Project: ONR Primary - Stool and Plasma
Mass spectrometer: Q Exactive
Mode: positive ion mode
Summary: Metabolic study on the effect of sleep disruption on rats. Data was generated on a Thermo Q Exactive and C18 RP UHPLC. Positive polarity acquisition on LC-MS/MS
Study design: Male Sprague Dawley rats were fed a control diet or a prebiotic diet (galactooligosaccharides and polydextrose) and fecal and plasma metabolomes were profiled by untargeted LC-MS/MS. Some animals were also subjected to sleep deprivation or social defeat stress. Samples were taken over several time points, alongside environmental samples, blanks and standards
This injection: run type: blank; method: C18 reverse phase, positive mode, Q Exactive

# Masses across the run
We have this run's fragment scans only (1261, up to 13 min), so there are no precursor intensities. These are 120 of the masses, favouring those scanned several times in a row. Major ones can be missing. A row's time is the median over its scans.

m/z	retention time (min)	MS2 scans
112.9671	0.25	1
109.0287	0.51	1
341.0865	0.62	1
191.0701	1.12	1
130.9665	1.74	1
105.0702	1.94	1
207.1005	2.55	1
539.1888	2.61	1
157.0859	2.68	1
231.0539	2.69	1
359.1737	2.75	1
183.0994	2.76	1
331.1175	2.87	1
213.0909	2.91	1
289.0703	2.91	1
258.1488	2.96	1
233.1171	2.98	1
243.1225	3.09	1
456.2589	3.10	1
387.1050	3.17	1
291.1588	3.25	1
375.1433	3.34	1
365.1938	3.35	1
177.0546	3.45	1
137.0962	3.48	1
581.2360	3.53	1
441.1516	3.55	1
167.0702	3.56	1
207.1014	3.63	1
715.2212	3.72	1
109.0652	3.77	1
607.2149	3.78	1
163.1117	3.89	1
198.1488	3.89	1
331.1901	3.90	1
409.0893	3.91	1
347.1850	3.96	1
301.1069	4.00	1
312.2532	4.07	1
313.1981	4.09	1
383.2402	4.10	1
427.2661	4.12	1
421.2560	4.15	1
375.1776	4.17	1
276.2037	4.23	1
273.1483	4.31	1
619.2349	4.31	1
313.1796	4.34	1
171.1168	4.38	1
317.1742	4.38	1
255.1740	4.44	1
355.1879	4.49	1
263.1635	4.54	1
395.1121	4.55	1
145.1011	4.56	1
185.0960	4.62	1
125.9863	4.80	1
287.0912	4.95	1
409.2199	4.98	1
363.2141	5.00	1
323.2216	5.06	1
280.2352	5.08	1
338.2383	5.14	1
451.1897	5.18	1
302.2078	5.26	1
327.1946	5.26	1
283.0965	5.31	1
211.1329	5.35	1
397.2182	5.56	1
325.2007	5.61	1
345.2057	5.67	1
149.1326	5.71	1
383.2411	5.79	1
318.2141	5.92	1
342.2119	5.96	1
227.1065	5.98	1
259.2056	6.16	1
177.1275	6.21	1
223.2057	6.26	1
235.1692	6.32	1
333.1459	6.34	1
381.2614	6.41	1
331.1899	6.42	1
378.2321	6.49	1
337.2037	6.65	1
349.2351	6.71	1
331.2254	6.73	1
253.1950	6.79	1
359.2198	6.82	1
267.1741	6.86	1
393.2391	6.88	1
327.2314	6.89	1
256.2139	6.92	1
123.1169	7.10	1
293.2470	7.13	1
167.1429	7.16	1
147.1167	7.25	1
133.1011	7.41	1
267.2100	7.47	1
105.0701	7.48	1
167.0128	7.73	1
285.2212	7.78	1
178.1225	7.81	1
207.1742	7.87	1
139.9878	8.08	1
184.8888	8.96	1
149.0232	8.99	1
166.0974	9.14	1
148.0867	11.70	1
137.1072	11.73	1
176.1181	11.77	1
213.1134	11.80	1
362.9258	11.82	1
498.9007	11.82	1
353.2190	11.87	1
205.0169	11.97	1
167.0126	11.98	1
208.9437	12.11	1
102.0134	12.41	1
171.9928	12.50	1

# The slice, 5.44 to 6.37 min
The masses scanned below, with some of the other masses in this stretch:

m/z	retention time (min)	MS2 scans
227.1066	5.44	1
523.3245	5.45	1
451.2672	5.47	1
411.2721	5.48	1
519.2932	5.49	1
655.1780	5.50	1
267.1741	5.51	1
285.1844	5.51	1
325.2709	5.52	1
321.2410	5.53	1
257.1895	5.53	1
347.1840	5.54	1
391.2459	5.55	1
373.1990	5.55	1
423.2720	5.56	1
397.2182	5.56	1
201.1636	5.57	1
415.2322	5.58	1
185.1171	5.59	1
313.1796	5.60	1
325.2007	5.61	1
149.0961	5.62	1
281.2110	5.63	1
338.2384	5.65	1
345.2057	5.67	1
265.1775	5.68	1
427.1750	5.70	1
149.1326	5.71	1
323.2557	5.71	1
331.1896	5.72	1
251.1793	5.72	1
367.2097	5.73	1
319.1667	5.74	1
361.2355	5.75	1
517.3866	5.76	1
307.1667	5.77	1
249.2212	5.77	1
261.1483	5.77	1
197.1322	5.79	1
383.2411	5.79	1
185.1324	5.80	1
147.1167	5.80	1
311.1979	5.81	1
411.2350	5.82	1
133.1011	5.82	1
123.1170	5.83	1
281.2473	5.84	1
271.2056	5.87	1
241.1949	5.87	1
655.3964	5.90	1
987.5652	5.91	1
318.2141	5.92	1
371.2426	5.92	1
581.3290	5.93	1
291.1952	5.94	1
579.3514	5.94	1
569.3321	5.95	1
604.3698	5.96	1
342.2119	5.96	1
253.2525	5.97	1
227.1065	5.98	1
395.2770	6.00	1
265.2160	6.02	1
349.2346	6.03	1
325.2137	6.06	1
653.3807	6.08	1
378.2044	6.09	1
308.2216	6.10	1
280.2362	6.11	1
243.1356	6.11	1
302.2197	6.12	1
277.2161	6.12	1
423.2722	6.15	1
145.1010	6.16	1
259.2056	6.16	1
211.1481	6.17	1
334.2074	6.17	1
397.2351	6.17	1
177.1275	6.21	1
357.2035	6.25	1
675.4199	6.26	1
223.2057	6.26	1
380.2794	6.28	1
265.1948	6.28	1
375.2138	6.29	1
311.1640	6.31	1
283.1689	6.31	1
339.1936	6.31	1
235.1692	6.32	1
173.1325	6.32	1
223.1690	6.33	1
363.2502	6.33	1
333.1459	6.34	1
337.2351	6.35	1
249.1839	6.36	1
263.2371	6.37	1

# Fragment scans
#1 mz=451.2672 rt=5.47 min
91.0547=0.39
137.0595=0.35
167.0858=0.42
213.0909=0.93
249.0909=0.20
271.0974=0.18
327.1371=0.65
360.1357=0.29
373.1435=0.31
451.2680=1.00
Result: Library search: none. Formula: undetermined. By mass alone: 91.0547 C7H7+.

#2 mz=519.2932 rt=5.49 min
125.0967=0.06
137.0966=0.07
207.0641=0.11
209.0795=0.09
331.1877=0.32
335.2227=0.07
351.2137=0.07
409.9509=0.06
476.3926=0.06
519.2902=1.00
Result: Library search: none. Formula: undetermined. By mass alone: 137.0966 C9H13O+, 125.0967 C8H13O+.

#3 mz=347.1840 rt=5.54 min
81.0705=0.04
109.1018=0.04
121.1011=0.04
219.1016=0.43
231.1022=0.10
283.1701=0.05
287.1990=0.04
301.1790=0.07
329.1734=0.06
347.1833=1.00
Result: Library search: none. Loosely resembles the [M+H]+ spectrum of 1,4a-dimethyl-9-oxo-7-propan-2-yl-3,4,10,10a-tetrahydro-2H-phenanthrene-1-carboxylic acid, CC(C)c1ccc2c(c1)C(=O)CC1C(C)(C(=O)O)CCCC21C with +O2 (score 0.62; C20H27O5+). Formula: undetermined. Precursor loses H2O to 329.1734, CH2O2 to 301.1790. By mass alone: 121.1011 C9H13+, 109.1018 C8H13+, 81.0705 C6H9+.

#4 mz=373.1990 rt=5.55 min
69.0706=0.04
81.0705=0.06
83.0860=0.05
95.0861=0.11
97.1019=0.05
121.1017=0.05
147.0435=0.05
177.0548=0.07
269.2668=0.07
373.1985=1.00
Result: Ion formula probably C20H30NaO5+.
Peak assignments:
  m/z 69.0706 C5H9+
  m/z 81.0705 C6H9+
  m/z 83.0860 C6H11+
  m/z 95.0861 C7H11+
  m/z 97.1019 C7H13+
  m/z 121.1017 C9H13+
  m/z 147.0435 C9H7O2+
  m/z 177.0548 C10H9O3+
  m/z 373.1985 C20H30NaO5+ precursor

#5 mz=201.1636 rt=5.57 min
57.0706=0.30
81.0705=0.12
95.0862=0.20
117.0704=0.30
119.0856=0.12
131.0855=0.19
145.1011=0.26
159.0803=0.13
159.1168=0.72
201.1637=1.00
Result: Composition C15H21+; not identified further.
Peak assignments:
  m/z 57.0706 C4H9+
  m/z 81.0705 C6H9+
  m/z 95.0862 C7H11+
  m/z 117.0704 C9H9+
  m/z 119.0856 C9H11+
  m/z 131.0855 C10H11+
  m/z 145.1011 C11H13+
  m/z 159.1168 C12H15+
  m/z 201.1637 C15H21+ precursor

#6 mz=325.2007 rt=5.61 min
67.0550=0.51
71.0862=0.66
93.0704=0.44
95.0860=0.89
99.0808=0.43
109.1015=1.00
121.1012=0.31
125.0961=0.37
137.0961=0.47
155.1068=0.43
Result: Ion formula probably C18H29O5+.
Peak assignments:
  m/z 67.0550 C5H7+
  m/z 71.0862 C5H11+
  m/z 93.0704 C7H9+
  m/z 95.0860 C7H11+
  m/z 99.0808 C6H11O+
  m/z 109.1015 C8H13+
  m/z 121.1012 C9H13+
  m/z 125.0961 C8H13O+
  m/z 137.0961 C9H13O+
  m/z 155.1068 C9H15O2+

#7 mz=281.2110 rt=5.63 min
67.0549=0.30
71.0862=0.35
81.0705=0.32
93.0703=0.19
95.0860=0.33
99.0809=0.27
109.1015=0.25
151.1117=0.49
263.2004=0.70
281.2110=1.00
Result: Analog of FA 18:3;O; mass difference -14.0157, -CH2. So [M+H]+ of C17H28O3. Most simply one CH2 fewer (demethylated form or lower homolog), position undetermined. The scaffold is a hypothesis.
Peak assignments:
  m/z 67.0549 C5H7+
  m/z 71.0862 C5H11+
  m/z 81.0705 C6H9+
  m/z 93.0703 C7H9+
  m/z 95.0860 C7H11+
  m/z 99.0809 C6H11O+
  m/z 109.1015 C8H13+
  m/z 151.1117 C10H15O+
  m/z 263.2004 C17H27O2+
  m/z 281.2110 C17H29O3+ precursor

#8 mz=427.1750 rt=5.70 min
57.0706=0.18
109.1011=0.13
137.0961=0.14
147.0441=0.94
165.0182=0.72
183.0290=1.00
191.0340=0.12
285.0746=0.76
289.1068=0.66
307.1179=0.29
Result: Likely formula C24H26O7 ([M+H]+, ion C24H27O7+). Likely class: Flavonoids.
Peak assignments:
  m/z 57.0706 C4H9+
  m/z 109.1011 C8H13+
  m/z 137.0961 C9H13O+
  m/z 147.0441 C9H7O2+
  m/z 165.0182 C8H5O4+
  m/z 183.0290 C8H7O5+
  m/z 191.0340 C10H7O4+
  m/z 289.1068 C16H17O5+
  m/z 307.1179 C16H19O6+

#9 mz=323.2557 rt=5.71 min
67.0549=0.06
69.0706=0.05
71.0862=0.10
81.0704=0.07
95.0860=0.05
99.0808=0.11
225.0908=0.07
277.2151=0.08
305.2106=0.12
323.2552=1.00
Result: Ion formula probably C18H36NaO3+. Another ion of the same compound would help confirm this.
Peak assignments:
  m/z 67.0549 C5H7+
  m/z 69.0706 C5H9+
  m/z 71.0862 C5H11+
  m/z 81.0704 C6H9+
  m/z 95.0860 C7H11+
  m/z 99.0808 C6H11O+
  m/z 277.2151 C16H30NaO2+
  m/z 323.2552 C18H36NaO3+ precursor

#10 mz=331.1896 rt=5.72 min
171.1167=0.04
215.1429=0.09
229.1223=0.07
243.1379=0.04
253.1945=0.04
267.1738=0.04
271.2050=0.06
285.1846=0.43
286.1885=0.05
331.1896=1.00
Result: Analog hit: 7-hydroxy-1,4a-dimethyl-9-oxo-7-propan-2-yl-2,3,4,4b,5,6,10,10a-octahydrophenanthrene-1-carboxylic acid | CC(C)C1(O)C=C2C(=O)CC3C(C)(C(=O)O)CCCC3(C)C2CC1 | [M+H-H2O]+ | delta +13.9793 | +O -H2. That gives C20H27O4+. The scaffold is a hypothesis.
Peak assignments:
  m/z 215.1429 C15H19O+
  m/z 229.1223 C15H17O2+
  m/z 243.1379 C16H19O2+
  m/z 331.1896 C20H27O4+ precursor

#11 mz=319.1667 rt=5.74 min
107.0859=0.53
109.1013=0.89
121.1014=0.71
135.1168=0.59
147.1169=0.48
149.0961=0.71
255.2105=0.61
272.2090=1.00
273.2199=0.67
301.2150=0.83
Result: Composition C20H24NaO2+; not identified further. Another ion of the same compound would help confirm this.
Peak assignments:
  m/z 107.0859 C8H11+
  m/z 109.1013 C8H13+
  m/z 121.1014 C9H13+
  m/z 135.1168 C10H15+
  m/z 147.1169 C11H15+
  m/z 149.0961 C10H13O+

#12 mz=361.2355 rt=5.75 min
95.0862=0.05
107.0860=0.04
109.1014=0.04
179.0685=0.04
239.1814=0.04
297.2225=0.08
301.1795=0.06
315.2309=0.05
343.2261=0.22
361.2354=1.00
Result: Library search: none. Formula: undetermined. Precursor loses H2O to 343.2261, CH2O2 to 315.2309. By mass alone: 109.1014 C8H13+, 107.0860 C8H11+, 95.0862 C7H11+.

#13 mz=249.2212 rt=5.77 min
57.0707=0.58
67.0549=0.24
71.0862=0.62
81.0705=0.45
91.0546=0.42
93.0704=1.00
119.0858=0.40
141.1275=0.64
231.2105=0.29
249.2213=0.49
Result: Composition C17H29O+; not identified further.
Peak assignments:
  m/z 57.0707 C4H9+
  m/z 67.0549 C5H7+
  m/z 71.0862 C5H11+
  m/z 81.0705 C6H9+
  m/z 91.0546 C7H7+
  m/z 93.0704 C7H9+
  m/z 119.0858 C9H11+
  m/z 141.1275 C9H17O+
  m/z 231.2105 C17H27+
  m/z 249.2213 C17H29O+ precursor

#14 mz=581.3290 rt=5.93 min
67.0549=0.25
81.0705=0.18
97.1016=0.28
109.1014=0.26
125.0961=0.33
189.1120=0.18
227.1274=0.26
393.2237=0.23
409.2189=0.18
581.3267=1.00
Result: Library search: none. Formula: undetermined. By mass alone: 125.0961 C8H13O+, 109.1014 C8H13+, 97.1016 C7H13+, 81.0705 C6H9+, 67.0549 C5H7+.

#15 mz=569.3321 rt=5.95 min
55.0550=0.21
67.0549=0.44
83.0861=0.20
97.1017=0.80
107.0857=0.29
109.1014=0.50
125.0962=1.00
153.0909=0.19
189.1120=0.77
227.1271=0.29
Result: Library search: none. Candidate ion formulas, none certain: C30H49O10+ 0.85. Top candidate: [M+H]+ of C30H48O10. Assuming C30H49O10+: fragment formulas: 189.1120 C9H17O4+, 153.0909 C9H13O2+, 125.0962 C8H13O+, 109.1014 C8H13+, 107.0857 C8H11+, 97.1017 C7H13+, 83.0861 C6H11+, 67.0549 C5H7+, 55.0550 C4H7+.

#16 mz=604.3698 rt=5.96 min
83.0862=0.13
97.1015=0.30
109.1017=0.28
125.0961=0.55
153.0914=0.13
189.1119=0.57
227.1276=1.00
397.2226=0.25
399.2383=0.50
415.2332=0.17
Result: Ion formula probably C30H54NO11+.
Peak assignments:
  m/z 83.0862 C6H11+
  m/z 97.1015 C7H13+
  m/z 109.1017 C8H13+
  m/z 125.0961 C8H13O+
  m/z 153.0914 C9H13O2+
  m/z 189.1119 C9H17O4+
  m/z 227.1276 C12H19O4+
  m/z 397.2226 C21H33O7+
  m/z 399.2383 C21H35O7+
  m/z 415.2332 C21H35O8+

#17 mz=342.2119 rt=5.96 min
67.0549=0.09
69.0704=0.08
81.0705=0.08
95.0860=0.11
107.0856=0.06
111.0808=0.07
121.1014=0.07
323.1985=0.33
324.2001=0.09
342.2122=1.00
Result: Likely formula C20H30O3 ([M+Na]+, ion C20H30NaO3+). The selected precursor is its M+1 isotope peak.

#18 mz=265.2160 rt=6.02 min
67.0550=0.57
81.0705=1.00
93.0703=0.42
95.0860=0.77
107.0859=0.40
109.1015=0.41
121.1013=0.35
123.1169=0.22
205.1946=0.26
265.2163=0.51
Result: Composition C17H29O2+; not identified further.
Peak assignments:
  m/z 67.0550 C5H7+
  m/z 81.0705 C6H9+
  m/z 93.0703 C7H9+
  m/z 95.0860 C7H11+
  m/z 107.0859 C8H11+
  m/z 109.1015 C8H13+
  m/z 121.1013 C9H13+
  m/z 123.1169 C9H15+
  m/z 205.1946 C15H25+
  m/z 265.2163 C17H29O2+ precursor

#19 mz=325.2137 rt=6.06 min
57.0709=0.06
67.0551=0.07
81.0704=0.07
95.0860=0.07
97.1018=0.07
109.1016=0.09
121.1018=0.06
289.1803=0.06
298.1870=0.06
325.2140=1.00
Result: Likely formula C20H30O2 ([M+Na]+, ion C20H30NaO2+). Likely class: Prenol lipids.
Chance of each structure for C20H30O2 [M+Na]+:
  peretinoin, CC(C)=CCCC(C)=CCCC(C)=CC=CC(C)=CC(=O)O, p=0.46
  not listed, p=0.54
Peak assignments:
  m/z 57.0709 C4H9+
  m/z 67.0551 C5H7+
  m/z 81.0704 C6H9+
  m/z 95.0860 C7H11+
  m/z 97.1018 C7H13+
  m/z 109.1016 C8H13+
  m/z 121.1018 C9H13+
  m/z 325.2140 C20H30NaO2+ precursor

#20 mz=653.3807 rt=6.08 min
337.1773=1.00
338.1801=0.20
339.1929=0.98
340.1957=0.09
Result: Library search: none. Candidate ion formulas, none certain: C32H58N2NaO8S+ 0.39.

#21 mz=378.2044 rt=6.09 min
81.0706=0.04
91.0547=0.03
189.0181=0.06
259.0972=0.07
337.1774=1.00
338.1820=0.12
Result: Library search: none. Candidate ion formulas, none certain: C17H33NO6P+ 0.11.

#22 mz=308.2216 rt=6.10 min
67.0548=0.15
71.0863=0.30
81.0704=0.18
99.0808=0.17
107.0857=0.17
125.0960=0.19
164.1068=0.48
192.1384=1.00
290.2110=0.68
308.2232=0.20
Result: Likely formula C18H29NO3 ([M+H]+, ion C18H30NO3+).
Peak assignments:
  m/z 67.0548 C5H7+
  m/z 71.0863 C5H11+
  m/z 81.0704 C6H9+
  m/z 99.0808 C6H11O+
  m/z 107.0857 C8H11+
  m/z 125.0960 C8H13O+
  m/z 164.1068 C10H14NO+
  m/z 192.1384 C12H18NO+
  m/z 308.2232 C18H30NO3+ precursor

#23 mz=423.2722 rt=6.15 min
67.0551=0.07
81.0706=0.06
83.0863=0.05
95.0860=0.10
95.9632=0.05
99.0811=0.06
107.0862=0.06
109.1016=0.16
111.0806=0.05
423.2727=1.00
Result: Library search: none. Formula: undetermined. By mass alone: 111.0806 C7H11O+, 109.1016 C8H13+, 107.0862 C8H11+, 99.0811 C6H11O+, 95.0860 C7H11+, 81.0706 C6H9+.

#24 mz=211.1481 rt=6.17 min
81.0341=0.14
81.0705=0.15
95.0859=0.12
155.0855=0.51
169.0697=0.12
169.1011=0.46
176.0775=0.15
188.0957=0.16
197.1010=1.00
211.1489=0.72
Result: Composition C16H19+; not identified further.
Peak assignments:
  m/z 81.0705 C6H9+
  m/z 95.0859 C7H11+
  m/z 155.0855 C12H11+
  m/z 169.1011 C13H13+
  m/z 211.1489 C16H19+ precursor

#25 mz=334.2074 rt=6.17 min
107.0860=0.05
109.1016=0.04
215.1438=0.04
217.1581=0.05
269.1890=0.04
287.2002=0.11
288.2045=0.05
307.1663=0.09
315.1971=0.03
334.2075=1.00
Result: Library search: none. Formula: undetermined. By mass alone: 109.1016 C8H13+, 107.0860 C8H11+.

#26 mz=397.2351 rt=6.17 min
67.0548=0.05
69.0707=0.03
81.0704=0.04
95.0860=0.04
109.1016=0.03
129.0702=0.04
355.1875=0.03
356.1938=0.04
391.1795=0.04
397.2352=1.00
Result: Ion formula probably C23H34NaO4+. Another ion of the same compound would help confirm this.
Peak assignments:
  m/z 67.0548 C5H7+
  m/z 69.0707 C5H9+
  m/z 81.0704 C6H9+
  m/z 95.0860 C7H11+
  m/z 109.1016 C8H13+
  m/z 129.0702 C10H9+
  m/z 397.2352 C23H34NaO4+ precursor

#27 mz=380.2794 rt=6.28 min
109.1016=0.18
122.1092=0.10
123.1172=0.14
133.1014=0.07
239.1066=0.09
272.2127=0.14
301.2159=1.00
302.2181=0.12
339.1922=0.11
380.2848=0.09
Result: Composition C22H38NO4+; not identified further.
Peak assignments:
  m/z 109.1016 C8H13+
  m/z 123.1172 C9H15+
  m/z 133.1014 C10H13+
  m/z 301.2159 C20H29O2+
  m/z 380.2848 C22H38NO4+ precursor

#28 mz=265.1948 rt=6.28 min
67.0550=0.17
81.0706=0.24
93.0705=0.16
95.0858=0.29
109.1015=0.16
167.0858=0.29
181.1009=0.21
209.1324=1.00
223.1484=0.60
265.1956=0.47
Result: Composition C20H25+; not identified further.
Peak assignments:
  m/z 67.0550 C5H7+
  m/z 81.0706 C6H9+
  m/z 93.0705 C7H9+
  m/z 95.0858 C7H11+
  m/z 109.1015 C8H13+
  m/z 167.0858 C13H11+
  m/z 181.1009 C14H13+
  m/z 209.1324 C16H17+
  m/z 223.1484 C17H19+
  m/z 265.1956 C20H25+ precursor

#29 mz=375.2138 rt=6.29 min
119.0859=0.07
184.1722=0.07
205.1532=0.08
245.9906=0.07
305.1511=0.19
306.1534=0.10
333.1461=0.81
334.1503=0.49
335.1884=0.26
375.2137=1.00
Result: Ion formula probably C20H32NaO5+. Another ion of the same compound would help confirm this.

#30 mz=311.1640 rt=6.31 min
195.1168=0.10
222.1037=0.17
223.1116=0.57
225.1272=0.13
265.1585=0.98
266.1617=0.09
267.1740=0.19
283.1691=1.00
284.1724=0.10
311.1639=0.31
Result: Composition C20H23O3+; not identified further.
Peak assignments:
  m/z 195.1168 C15H15+
  m/z 222.1037 C16H14O+•
  m/z 223.1116 C16H15O+
  m/z 225.1272 C16H17O+
  m/z 265.1585 C19H21O+
  m/z 267.1740 C19H23O+
  m/z 283.1691 C19H23O2+
  m/z 311.1639 C20H23O3+ precursor

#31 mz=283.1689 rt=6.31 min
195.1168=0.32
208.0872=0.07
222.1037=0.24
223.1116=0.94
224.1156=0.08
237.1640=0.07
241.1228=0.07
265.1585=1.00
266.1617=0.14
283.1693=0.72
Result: Composition C19H23O2+; not identified further.
Peak assignments:
  m/z 195.1168 C15H15+
  m/z 222.1037 C16H14O+•
  m/z 223.1116 C16H15O+
  m/z 237.1640 C18H21+
  m/z 241.1228 C16H17O2+
  m/z 265.1585 C19H21O+
  m/z 283.1693 C19H23O2+ precursor

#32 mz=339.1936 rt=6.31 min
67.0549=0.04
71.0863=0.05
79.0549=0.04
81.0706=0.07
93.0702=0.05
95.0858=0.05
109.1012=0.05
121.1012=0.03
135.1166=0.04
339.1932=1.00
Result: Ion formula probably C20H28NaO3+.
Peak assignments:
  m/z 67.0549 C5H7+
  m/z 71.0863 C5H11+
  m/z 79.0549 C6H7+
  m/z 81.0706 C6H9+
  m/z 93.0702 C7H9+
  m/z 95.0858 C7H11+
  m/z 109.1012 C8H13+
  m/z 121.1012 C9H13+
  m/z 135.1166 C10H15+
  m/z 339.1932 C20H28NaO3+ precursor

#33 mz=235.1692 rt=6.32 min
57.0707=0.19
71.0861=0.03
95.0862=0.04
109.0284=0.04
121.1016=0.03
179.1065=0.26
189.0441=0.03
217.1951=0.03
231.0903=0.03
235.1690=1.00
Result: Likely formula C15H22O2 ([M+H]+, ion C15H23O2+).
Chance of each structure for C15H22O2 [M+H]+:
  3,5-Ditert-butyl-4-hydroxybenzaldehyde, CC(C)(C)c1cc(C=O)cc(C(C)(C)C)c1O, p=0.22
  3,5-Di-tert-butylsalicylaldehyde, CC(C)(C)c1cc(C=O)c(O)c(C(C)(C)C)c1, p=0.13
  3,5-Di-tert-butylbenzoic acid, CC(C)(C)c1cc(C(=O)O)cc(C(C)(C)C)c1, p=0.04
  not listed, p=0.61
Peak assignments:
  m/z 57.0707 C4H9+
  m/z 71.0861 C5H11+
  m/z 95.0862 C7H11+
  m/z 109.0284 C6H5O2+
  m/z 121.1016 C9H13+
  m/z 179.1065 C11H15O2+
  m/z 235.1690 C15H23O2+ precursor

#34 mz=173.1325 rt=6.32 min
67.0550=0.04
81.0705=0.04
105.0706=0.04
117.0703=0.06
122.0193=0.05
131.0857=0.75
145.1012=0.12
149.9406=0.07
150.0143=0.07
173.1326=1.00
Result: Composition C13H17+; not identified further.
Peak assignments:
  m/z 67.0550 C5H7+
  m/z 81.0705 C6H9+
  m/z 105.0706 C8H9+
  m/z 117.0703 C9H9+
  m/z 131.0857 C10H11+
  m/z 145.1012 C11H13+
  m/z 173.1326 C13H17+ precursor

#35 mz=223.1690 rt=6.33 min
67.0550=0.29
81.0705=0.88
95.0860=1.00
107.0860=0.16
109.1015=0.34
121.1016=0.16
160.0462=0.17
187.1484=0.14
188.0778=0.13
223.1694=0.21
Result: Composition C14H23O2+; not identified further.
Peak assignments:
  m/z 67.0550 C5H7+
  m/z 81.0705 C6H9+
  m/z 95.0860 C7H11+
  m/z 107.0860 C8H11+
  m/z 109.1015 C8H13+
  m/z 121.1016 C9H13+
  m/z 187.1484 C14H19+
  m/z 223.1694 C14H23O2+ precursor

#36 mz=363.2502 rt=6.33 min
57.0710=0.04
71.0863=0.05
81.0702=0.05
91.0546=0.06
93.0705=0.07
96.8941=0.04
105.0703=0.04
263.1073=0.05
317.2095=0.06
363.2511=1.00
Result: Ion formula probably C20H36NaO4+.
Peak assignments:
  m/z 57.0710 C4H9+
  m/z 71.0863 C5H11+
  m/z 81.0702 C6H9+
  m/z 91.0546 C7H7+
  m/z 93.0705 C7H9+
  m/z 105.0703 C8H9+
  m/z 317.2095 C18H30NaO3+
  m/z 363.2511 C20H36NaO4+ precursor

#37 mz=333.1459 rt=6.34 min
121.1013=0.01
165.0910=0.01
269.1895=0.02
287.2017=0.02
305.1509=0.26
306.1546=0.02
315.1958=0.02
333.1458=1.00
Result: Composition C20H22NaO3+; not identified further. Another ion of the same compound would help confirm this.
Peak assignments:
  m/z 305.1509 C19H22NaO2+
  m/z 333.1458 C20H22NaO3+ precursor

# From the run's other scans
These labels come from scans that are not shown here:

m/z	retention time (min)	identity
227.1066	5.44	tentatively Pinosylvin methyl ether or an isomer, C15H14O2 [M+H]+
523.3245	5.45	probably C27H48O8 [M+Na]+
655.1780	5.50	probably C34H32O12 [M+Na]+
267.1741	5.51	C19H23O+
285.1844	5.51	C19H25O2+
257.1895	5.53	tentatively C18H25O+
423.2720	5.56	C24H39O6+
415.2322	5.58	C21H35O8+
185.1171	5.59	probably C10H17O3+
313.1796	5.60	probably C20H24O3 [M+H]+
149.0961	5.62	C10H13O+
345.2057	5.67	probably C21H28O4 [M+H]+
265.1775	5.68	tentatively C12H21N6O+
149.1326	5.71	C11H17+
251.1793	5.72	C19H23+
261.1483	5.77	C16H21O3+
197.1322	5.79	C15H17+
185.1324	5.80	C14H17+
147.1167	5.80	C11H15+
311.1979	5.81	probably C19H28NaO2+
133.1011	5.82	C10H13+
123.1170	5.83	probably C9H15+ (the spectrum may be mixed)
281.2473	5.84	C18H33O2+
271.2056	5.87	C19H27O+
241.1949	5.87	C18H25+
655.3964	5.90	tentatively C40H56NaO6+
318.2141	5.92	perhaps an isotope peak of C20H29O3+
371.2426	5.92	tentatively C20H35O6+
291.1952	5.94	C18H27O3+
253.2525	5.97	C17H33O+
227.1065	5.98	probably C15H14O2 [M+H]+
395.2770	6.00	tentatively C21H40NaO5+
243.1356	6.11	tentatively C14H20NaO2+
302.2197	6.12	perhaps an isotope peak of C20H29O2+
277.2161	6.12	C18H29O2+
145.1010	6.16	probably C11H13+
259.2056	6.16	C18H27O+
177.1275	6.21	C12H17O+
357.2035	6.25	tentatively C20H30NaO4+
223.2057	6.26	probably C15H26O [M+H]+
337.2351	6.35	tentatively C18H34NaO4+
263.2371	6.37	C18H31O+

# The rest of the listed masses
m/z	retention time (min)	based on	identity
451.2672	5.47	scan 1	unlabelled
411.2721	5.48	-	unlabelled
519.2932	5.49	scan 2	unlabelled
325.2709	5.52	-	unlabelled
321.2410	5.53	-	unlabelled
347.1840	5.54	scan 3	unlabelled
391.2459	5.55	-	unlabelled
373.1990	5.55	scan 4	tentatively C20H30NaO5+
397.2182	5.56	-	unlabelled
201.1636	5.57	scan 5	C15H21+
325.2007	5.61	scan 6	tentatively C18H29O5+
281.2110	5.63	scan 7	probably C17H28O3 [M+H]+
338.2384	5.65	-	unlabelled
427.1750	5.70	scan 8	probably C24H26O7 [M+H]+
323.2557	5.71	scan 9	tentatively C18H36NaO3+
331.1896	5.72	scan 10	C20H27O4+
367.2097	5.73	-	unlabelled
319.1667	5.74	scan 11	probably C20H24NaO2+
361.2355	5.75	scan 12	unlabelled
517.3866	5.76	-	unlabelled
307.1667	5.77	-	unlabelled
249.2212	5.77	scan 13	C17H29O+
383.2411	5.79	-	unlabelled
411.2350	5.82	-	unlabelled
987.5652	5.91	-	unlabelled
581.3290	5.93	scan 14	unlabelled
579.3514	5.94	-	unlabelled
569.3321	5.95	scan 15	unlabelled
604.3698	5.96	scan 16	tentatively C30H54NO11+
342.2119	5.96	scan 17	perhaps an isotope peak of C20H30NaO3+
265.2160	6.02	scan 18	C17H29O2+
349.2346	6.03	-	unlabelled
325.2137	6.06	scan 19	probably C20H30O2 [M+Na]+
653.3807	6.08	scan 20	unlabelled
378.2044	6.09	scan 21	unlabelled
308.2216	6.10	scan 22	probably C18H29NO3 [M+H]+
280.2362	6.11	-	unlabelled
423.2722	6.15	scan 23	unlabelled
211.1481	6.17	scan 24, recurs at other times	C16H19+ (perhaps background, or a peak's tail)
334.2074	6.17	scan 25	unlabelled
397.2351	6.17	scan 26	tentatively C23H34NaO4+
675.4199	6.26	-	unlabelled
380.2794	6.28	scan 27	C22H38NO4+
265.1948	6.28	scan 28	C20H25+
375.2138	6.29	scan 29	tentatively C20H32NaO5+
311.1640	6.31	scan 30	C20H23O3+
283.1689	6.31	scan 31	C19H23O2+
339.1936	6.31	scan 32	tentatively C20H28NaO3+
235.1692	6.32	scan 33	probably C15H22O2 [M+H]+
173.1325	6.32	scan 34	C13H17+
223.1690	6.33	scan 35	C14H23O2+
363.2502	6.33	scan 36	tentatively C20H36NaO4+
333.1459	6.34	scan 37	probably C20H22NaO3+
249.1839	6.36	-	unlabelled